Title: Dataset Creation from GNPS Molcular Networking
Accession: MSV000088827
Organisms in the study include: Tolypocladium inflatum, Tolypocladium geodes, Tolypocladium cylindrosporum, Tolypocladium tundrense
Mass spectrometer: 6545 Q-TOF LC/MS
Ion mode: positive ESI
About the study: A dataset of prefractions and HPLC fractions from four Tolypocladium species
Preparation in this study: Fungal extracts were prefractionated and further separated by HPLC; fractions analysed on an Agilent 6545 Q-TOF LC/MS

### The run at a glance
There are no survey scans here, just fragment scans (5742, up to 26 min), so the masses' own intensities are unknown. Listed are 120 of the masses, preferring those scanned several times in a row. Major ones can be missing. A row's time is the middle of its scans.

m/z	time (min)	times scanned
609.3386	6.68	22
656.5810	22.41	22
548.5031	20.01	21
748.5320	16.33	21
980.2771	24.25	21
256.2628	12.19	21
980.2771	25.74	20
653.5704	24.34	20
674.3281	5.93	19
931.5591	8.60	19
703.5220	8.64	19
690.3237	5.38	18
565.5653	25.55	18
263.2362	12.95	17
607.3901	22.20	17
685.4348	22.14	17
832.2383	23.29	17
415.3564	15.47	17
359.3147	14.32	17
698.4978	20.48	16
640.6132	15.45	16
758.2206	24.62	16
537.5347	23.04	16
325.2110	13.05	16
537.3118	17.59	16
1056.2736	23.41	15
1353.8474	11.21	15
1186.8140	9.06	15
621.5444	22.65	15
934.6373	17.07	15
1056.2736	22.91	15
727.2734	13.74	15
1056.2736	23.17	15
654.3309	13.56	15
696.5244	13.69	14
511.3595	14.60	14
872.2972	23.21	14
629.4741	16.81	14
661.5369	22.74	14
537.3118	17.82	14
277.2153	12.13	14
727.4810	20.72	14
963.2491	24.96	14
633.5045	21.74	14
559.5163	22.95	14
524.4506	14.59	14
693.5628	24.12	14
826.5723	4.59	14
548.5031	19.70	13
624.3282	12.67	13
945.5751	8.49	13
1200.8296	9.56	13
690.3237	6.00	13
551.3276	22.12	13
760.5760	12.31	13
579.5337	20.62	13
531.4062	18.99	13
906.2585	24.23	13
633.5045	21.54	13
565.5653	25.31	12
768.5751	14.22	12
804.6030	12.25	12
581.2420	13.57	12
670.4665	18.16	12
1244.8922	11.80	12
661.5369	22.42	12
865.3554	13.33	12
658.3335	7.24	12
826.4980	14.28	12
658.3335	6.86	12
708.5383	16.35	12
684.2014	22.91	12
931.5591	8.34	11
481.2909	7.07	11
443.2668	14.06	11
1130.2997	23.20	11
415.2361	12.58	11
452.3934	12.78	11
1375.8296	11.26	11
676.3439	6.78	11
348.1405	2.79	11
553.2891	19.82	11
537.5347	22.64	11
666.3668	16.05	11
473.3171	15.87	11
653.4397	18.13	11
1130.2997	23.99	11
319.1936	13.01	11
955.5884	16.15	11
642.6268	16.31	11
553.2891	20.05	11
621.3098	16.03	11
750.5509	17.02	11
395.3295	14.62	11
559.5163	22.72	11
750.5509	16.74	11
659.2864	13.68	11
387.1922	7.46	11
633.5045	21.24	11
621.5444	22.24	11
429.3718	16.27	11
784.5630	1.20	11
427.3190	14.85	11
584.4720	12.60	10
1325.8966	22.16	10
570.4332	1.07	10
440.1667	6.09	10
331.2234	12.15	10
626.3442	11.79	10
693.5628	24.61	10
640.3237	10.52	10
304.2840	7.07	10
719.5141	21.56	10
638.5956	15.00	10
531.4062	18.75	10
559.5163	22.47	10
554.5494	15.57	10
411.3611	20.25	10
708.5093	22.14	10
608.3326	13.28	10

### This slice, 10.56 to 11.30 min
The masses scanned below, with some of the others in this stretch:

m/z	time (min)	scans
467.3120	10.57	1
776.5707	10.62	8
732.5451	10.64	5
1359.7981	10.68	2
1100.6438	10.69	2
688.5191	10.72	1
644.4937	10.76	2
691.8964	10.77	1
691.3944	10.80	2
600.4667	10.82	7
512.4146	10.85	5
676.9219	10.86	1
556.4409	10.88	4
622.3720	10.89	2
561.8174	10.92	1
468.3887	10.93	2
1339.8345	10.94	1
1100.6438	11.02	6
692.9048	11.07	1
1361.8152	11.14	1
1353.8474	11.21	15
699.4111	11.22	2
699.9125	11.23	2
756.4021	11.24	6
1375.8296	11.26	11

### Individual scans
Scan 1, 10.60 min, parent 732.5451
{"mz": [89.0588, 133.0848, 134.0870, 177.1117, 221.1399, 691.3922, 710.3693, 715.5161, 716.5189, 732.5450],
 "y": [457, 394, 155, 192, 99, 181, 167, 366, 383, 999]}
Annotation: Ion formula probably C36H78NO13+.
Assigned peaks:
  89.0588: C4H9O2+
  133.0848: C6H13O3+
  177.1117: C8H17O4+
  221.1399: C13H19NO2+•
  715.5161: C36H75O13+ (loss of NH3)
  716.5189: C35H74NO13+ (loss of CH4)
  732.5450: precursor

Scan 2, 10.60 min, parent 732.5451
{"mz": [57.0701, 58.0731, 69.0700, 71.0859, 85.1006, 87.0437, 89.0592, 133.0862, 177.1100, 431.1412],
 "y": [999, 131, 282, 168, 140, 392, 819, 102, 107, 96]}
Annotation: Ion C36H78NO13+, likely [M+NH4]+ of C36H74O13; structure open.
Ranked candidates for C36H74O13 [M+NH4]+:
  0.45 CCCCCCCCCCCCOCCOCCOCCOCCOCCOCCOCCOCCOCCOCCOCCOCCO
  0.55 other
Assigned peaks:
  57.0701: C4H9+
  69.0700: C5H9+
  71.0859: C5H11+
  85.1006: C6H13+
  87.0437: C4H7O2+
  89.0592: C4H9O2+
  133.0862: C6H13O3+

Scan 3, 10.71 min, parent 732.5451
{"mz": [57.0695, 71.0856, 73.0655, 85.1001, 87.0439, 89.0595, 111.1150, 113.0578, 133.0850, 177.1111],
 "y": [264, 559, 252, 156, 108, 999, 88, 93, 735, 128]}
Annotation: Ion C36H78NO13+, likely [M+NH4]+ of C36H74O13; structure open. Likely class: Organooxygen compounds.
Ranked candidates for C36H74O13 [M+NH4]+:
  0.46 CCCCCCCCCCCCOCCOCCOCCOCCOCCOCCOCCOCCOCCOCCOCCOCCO
  0.54 other
Assigned peaks:
  57.0695: C4H9+
  71.0856: C5H11+
  73.0655: C4H9O+
  85.1001: C6H13+
  87.0439: C4H7O2+
  89.0595: C4H9O2+
  133.0850: C6H13O3+
  177.1111: C8H17O4+

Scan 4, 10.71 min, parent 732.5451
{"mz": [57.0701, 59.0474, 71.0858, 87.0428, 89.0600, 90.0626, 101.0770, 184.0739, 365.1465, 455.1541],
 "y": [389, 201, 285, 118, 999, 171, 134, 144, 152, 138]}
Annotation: Ion C36H78NO13+, likely [M+NH4]+ of C36H74O13; structure open. Likely class: Organooxygen compounds.
Ranked candidates for C36H74O13 [M+NH4]+:
  0.38 CCCCCCCCCCCCOCCOCCOCCOCCOCCOCCOCCOCCOCCOCCOCCOCCO
  0.62 other
Assigned peaks:
  57.0701: C4H9+
  71.0858: C5H11+
  89.0600: C4H9O2+

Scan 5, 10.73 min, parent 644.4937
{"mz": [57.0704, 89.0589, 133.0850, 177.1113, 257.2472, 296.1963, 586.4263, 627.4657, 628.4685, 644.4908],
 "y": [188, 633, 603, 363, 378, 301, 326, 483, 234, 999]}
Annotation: Ion formula C32H70NO11+; adduct and structure open.
Assigned peaks:
  57.0704: C4H9+
  89.0589: C4H9O2+
  133.0850: C6H13O3+
  177.1113: C8H17O4+
  257.2472: C16H33O2+
  296.1963: C17H28O4+•
  627.4657: C32H67O11+ (loss of NH3)
  644.4908: precursor

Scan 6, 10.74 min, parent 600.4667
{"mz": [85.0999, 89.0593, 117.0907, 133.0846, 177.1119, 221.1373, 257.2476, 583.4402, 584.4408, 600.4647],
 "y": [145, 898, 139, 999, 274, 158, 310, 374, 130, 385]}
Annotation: Ion formula C30H66NO10+; adduct and structure open. This scan alone may not settle the call.
Assigned peaks:
  89.0593: C4H9O2+
  117.0907: C6H13O2+
  177.1119: C8H17O4+
  221.1373: C10H21O5+
  257.2476: C16H33O2+
  583.4402: C30H63O10+ (loss of NH3)
  600.4647: precursor

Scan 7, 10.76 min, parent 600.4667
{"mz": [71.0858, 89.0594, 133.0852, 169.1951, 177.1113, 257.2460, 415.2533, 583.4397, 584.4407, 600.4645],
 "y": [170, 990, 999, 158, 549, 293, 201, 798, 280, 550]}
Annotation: Ion formula C30H66NO10+; adduct and structure open.
Assigned peaks:
  71.0858: C5H11+
  89.0594: C4H9O2+
  133.0852: C6H13O3+
  169.1951: C12H25+
  177.1113: C8H17O4+
  257.2460: C16H33O2+
  415.2533: C18H39O10+
  583.4397: C30H63O10+ (loss of NH3)
  600.4645: precursor

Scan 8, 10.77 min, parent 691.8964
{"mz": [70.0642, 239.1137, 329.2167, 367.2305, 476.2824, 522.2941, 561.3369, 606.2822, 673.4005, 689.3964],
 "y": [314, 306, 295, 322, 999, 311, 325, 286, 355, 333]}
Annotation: Low-mass fragments fit 70.0642 C4H8N+. Often a marker: 70.0642 (proline immonium); isomers are possible.

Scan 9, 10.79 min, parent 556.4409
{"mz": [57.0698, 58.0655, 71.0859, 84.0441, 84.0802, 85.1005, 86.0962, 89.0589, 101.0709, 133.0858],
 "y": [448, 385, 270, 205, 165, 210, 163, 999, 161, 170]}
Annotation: Ion formula C28H62NO9+; adduct and structure open.
Assigned peaks:
  57.0698: C4H9+
  71.0859: C5H11+
  85.1005: C6H13+
  89.0589: C4H9O2+
  133.0858: C6H13O3+

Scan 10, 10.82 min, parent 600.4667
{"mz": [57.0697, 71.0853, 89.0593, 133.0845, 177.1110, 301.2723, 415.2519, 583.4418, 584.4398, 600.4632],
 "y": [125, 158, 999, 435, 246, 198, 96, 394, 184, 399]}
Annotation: Likely Polidocanol, CCCCCCCCCCCCOCCOCCOCCOCCOCCOCCOCCOCCOCCO or a close isomer (C30H62O10, [M+NH4]+).
Assigned peaks:
  57.0697: C4H9+
  71.0853: C5H11+
  89.0593: C4H9O2+
  177.1110: C8H17O4+
  301.2723: C18H37O3+
  415.2519: C18H39O10+
  583.4418: C30H63O10+ (loss of NH3)
  600.4632: precursor

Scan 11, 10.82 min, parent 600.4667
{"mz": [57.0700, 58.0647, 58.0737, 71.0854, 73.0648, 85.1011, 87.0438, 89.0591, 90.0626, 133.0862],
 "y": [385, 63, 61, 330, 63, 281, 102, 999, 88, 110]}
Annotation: Ion formula C30H66NO10+; adduct and structure open.
Assigned peaks:
  57.0700: C4H9+
  71.0854: C5H11+
  73.0648: C4H9O+
  85.1011: C6H13+
  87.0438: C4H7O2+
  89.0591: C4H9O2+
  133.0862: C6H13O3+

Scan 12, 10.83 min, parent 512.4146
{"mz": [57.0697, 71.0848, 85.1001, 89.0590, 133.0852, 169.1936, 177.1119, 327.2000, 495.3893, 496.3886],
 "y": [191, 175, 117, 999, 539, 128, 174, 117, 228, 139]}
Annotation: Tentatively Dodecylheptaglycol, CCCCCCCCCCCCOCCOCCOCCOCCOCCOCCOCCO or a related isomer (C26H54O8, [M+NH4]+).
Assigned peaks:
  57.0697: C4H9+
  71.0848: C5H11+
  85.1001: C6H13+
  89.0590: C4H9O2+
  133.0852: C6H13O3+
  177.1119: C8H17O4+
  327.2000: C14H31O8+
  495.3893: C26H55O8+ (loss of NH3)

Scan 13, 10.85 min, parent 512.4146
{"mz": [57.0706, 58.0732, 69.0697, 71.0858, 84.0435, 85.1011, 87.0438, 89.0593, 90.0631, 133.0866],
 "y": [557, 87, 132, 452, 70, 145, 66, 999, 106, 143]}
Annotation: Tentatively Dodecylheptaglycol, CCCCCCCCCCCCOCCOCCOCCOCCOCCOCCOCCO or a related isomer (C26H54O8, [M+NH4]+).
Assigned peaks:
  57.0706: C4H9+
  69.0697: C5H9+
  71.0858: C5H11+
  85.1011: C6H13+
  87.0438: C4H7O2+
  89.0593: C4H9O2+
  133.0866: C6H13O3+

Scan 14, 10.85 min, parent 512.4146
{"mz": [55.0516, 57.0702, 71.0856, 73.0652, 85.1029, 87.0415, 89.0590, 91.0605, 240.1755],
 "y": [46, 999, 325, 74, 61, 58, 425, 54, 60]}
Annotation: Tentatively Dodecylheptaglycol, CCCCCCCCCCCCOCCOCCOCCOCCOCCOCCOCCO or a related isomer (C26H54O8, [M+NH4]+).
Assigned peaks:
  57.0702: C4H9+
  71.0856: C5H11+
  73.0652: C4H9O+
  89.0590: C4H9O2+
  240.1755: C17H22N+

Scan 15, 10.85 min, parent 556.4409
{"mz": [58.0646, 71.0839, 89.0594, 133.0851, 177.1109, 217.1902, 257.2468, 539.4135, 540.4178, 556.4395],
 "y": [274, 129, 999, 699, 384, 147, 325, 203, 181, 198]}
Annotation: Ion formula C28H62NO9+; adduct and structure open.
Assigned peaks:
  89.0594: C4H9O2+
  133.0851: C6H13O3+
  177.1109: C8H17O4+
  257.2468: C16H33O2+
  539.4135: C28H59O9+ (loss of NH3)
  556.4395: precursor

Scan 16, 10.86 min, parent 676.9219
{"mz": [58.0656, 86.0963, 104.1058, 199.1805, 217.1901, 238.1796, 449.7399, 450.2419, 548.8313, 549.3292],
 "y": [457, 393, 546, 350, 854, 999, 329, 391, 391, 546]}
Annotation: Low-mass fragments fit 86.0963 C5H12N+, 58.0656 C3H8N+. Often a marker: 86.0963 (leucine or isoleucine immonium); isomers are possible.

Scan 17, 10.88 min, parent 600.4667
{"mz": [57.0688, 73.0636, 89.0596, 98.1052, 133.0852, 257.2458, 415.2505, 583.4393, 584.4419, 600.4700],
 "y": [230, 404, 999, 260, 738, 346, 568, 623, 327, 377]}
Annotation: Tentatively Polidocanol, CCCCCCCCCCCCOCCOCCOCCOCCOCCOCCOCCOCCOCCO or a related isomer (C30H62O10, [M+NH4]+).
Assigned peaks:
  57.0688: C4H9+
  89.0596: C4H9O2+
  133.0852: C6H13O3+
  257.2458: C16H33O2+
  415.2505: C18H39O10+
  583.4393: C30H63O10+ (loss of NH3)
  600.4700: precursor

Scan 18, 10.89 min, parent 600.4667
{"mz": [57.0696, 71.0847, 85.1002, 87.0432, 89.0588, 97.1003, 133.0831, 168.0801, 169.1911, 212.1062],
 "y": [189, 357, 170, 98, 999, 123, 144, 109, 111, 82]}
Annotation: [M+NH4]+ of C30H62O10. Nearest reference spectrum Polidocanol, CCCCCCCCCCCCOCCOCCOCCOCCOCCOCCOCCOCCOCCO; the fit is partial, so an isomer is as likely. Chain isomers are possible.
Assigned peaks:
  57.0696: C4H9+
  71.0847: C5H11+
  85.1002: C6H13+
  87.0432: C4H7O2+
  89.0588: C4H9O2+
  97.1003: C7H13+

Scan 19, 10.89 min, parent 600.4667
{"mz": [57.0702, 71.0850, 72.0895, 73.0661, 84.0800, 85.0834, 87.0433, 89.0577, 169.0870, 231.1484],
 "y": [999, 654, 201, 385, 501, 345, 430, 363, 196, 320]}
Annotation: Ion formula C30H66NO10+; adduct and structure open. Likely class: Organooxygen compounds.
Assigned peaks:
  57.0702: C4H9+
  71.0850: C5H11+
  87.0433: C4H7O2+

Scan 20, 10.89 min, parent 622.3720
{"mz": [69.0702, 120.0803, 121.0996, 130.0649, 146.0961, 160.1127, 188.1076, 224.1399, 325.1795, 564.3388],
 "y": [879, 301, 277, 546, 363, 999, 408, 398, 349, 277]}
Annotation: Low-mass fragments fit 160.1127 C11H14N+, 146.0961 C10H12N+, 130.0649 C9H8N+, 120.0803 C8H10N+, 69.0702 C5H9+. Often a marker: 130.0649 (indole methylene), 120.0803 (phenylalanine immonium); isomers are possible.

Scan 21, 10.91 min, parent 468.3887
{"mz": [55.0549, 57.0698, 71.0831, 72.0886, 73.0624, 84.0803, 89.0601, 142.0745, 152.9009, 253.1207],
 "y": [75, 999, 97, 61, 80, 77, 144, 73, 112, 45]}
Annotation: Tentatively Hexaethylene glycol monododecyl ether, CCCCCCCCCCCCOCCOCCOCCOCCOCCOCCO or a related isomer (C24H50O7, [M+NH4]+).
Assigned peaks:
  55.0549: C4H7+
  57.0698: C4H9+

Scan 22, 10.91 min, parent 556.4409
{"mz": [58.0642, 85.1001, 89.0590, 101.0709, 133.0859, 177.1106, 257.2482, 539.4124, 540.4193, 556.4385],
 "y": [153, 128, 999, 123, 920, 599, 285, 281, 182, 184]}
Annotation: Tentatively Octaethylene glycol monododecyl ether, CCCCCCCCCCCCOCCOCCOCCOCCOCCOCCOCCOCCO or a related isomer (C28H58O9, [M+NH4]+). Likely class: Organooxygen compounds.
Assigned peaks:
  85.1001: C6H13+
  89.0590: C4H9O2+
  133.0859: C6H13O3+
  257.2482: C16H33O2+
  539.4124: C28H59O9+ (loss of NH3)
  556.4385: precursor

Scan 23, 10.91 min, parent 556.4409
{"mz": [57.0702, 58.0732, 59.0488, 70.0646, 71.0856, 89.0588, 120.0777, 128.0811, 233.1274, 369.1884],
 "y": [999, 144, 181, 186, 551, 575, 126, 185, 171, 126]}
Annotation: Ion C28H62NO9+, likely [M+NH4]+ of C28H58O9; structure open.
Ranked candidates for C28H58O9 [M+NH4]+:
  0.50 Octaethylene glycol monododecyl ether, CCCCCCCCCCCCOCCOCCOCCOCCOCCOCCOCCOCCO
  0.06 CCCCCCOCCOCCOCCOCCOCCOCCOCCOCCOCCCCCC
  0.05 CCCCCCCCOCCOCCOCCOCCOCCOCCOCCOCCOCCCC
  0.39 other
Assigned peaks:
  57.0702: C4H9+
  59.0488: C3H7O+
  71.0856: C5H11+
  89.0588: C4H9O2+

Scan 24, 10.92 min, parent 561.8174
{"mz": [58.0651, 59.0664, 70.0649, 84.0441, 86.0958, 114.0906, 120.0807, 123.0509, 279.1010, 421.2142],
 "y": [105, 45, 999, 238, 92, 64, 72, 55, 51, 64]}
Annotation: Low-mass fragments fit 120.0807 C8H10N+, 86.0958 C5H12N+, 84.0441 C4H6NO+, 70.0649 C4H8N+, 58.0651 C3H8N+. Often a marker: 84.0441 (glutamate or glutamine fragment), 70.0649 (proline immonium); isomers are possible.

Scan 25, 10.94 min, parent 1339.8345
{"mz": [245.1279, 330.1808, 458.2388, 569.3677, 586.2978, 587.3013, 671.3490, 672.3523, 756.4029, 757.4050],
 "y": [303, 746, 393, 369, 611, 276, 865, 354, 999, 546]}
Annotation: Ion formula probably C66H111N14O15+. Much of the strong signal is not assigned to this ion.

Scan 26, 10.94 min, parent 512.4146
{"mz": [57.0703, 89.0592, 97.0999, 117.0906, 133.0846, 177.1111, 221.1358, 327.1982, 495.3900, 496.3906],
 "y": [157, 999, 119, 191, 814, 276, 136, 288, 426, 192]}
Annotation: Ion C26H58NO8+, likely [M+NH4]+ of C26H54O8; structure open. This scan alone may not settle the call.
Ranked candidates for C26H54O8 [M+NH4]+:
  0.35 Dodecylheptaglycol, CCCCCCCCCCCCOCCOCCOCCOCCOCCOCCOCCO
  0.03 CCCCCCCOCCOCCOCCOCCOCCOCCOCCOCCCCC
  0.62 other
Assigned peaks:
  57.0703: C4H9+
  89.0592: C4H9O2+
  117.0906: C6H13O2+
  177.1111: C8H17O4+
  495.3900: C26H55O8+ (loss of NH3)

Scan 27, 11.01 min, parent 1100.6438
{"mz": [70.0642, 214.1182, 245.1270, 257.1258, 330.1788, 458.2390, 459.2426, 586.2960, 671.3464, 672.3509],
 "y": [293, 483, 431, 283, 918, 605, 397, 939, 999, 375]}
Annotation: Low-mass fragments fit 70.0642 C4H8N+. Often a marker: 70.0642 (proline immonium); isomers are possible.

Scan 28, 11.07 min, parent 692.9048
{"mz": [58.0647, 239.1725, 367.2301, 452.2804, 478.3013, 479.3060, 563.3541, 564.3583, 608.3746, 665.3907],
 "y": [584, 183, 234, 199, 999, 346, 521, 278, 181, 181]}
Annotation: Low-mass fragments fit 58.0647 C3H8N+.

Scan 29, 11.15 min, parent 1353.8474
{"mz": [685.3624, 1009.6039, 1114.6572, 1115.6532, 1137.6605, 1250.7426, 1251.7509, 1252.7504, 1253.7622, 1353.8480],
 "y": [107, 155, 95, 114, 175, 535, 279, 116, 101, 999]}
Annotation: Ion formula probably C67H113N14O15+.
Assigned peaks:
  1252.7504: C63H102N11O15+
  1353.8480: precursor

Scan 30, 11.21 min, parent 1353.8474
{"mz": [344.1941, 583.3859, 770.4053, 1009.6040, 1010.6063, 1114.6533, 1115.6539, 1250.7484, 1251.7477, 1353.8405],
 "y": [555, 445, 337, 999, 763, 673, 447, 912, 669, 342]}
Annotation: Ion formula probably C67H113N14O15+.
Ranked candidates for C67H112N14O15 [M+H]+:
  0.13 CCCCCCCCCC(=O)NC(C)(C)C(=O)N1CC(C)CC1C(=O)NC(Cc1ccccc1)C(=O)NC(C)(C)C(=O)NC(CCC(N)=O)C(=O)NC(CCC(N)=O)C(=O)NC(C)(C)C(=O)NC(C)(C)C(=O)NC(CCC(N)=O)C(=O)NC(CC(C)C)C(=O)NC(CO)C(C)C
  0.87 other
Assigned peaks:
  1250.7484: C62H100N13O14+
  1251.7477: C61H99N14O14+
  1353.8405: precursor

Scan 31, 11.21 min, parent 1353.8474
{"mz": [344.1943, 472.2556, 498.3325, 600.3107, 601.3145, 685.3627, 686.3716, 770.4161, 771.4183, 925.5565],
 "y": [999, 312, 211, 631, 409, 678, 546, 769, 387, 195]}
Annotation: Ion formula probably C67H113N14O15+. This scan alone may not settle the call. Much of the strong signal is not assigned to this ion.

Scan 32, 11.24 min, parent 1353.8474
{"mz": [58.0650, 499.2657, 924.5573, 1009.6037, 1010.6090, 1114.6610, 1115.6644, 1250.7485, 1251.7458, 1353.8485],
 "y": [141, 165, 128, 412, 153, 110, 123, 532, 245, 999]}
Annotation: Ion formula probably C67H113N14O15+.
Assigned peaks:
  58.0650: C3H8N+
  1250.7485: C62H100N13O14+
  1251.7458: C61H99N14O14+
  1353.8485: precursor

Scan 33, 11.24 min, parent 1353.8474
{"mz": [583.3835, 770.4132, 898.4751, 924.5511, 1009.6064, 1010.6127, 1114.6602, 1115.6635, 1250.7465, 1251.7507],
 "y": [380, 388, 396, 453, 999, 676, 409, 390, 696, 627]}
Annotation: Ion formula probably C67H113N14O15+.
Assigned peaks:
  1250.7465: C62H100N13O14+

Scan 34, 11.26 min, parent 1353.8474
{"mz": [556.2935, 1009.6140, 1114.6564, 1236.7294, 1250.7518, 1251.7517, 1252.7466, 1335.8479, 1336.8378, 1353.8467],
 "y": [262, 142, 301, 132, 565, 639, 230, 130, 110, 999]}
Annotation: Ion formula probably C67H113N14O15+.
Assigned peaks:
  1250.7518: C62H100N13O14+
  1252.7466: C63H102N11O15+
  1336.8378: C67H112N14O14+•
  1353.8467: precursor

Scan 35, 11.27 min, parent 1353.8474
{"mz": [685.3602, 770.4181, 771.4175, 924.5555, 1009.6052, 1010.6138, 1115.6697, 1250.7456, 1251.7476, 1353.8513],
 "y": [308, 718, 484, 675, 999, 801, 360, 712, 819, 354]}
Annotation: Ion formula probably C67H113N14O15+.
Assigned peaks:
  1251.7476: C61H99N14O14+
  1353.8513: precursor

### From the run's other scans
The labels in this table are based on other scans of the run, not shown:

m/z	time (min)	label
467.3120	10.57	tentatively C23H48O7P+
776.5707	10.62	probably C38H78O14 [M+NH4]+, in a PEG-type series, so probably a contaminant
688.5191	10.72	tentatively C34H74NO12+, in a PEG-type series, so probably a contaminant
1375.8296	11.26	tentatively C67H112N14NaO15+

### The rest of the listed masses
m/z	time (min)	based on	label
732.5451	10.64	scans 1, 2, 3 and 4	probably C36H74O13 [M+NH4]+, in a PEG-type series, so probably a contaminant
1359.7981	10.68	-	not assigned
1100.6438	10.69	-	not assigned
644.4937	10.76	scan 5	C32H70NO11+, in a PEG-type series, so probably a contaminant
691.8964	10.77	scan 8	not assigned
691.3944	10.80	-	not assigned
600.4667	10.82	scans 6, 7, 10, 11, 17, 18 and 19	likely Polidocanol or an isomer, C30H62O10 [M+NH4]+, usually a lab contaminant
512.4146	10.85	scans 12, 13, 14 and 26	tentatively Dodecylheptaglycol or an isomer, C26H54O8 [M+NH4]+, usually a lab contaminant
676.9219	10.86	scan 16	not assigned
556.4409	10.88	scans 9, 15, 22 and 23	tentatively Octaethylene glycol monododecyl ether or an isomer, C28H58O9 [M+NH4]+, usually a lab contaminant
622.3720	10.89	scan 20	not assigned
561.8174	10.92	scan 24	not assigned
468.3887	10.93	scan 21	tentatively Hexaethylene glycol monododecyl ether or an isomer, C24H50O7 [M+NH4]+, usually a lab contaminant
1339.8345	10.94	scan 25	tentatively C66H111N14O15+ (the spectrum may be mixed)
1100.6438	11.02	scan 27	not assigned
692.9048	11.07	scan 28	not assigned
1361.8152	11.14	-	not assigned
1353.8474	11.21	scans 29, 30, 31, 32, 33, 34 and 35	tentatively C67H113N14O15+
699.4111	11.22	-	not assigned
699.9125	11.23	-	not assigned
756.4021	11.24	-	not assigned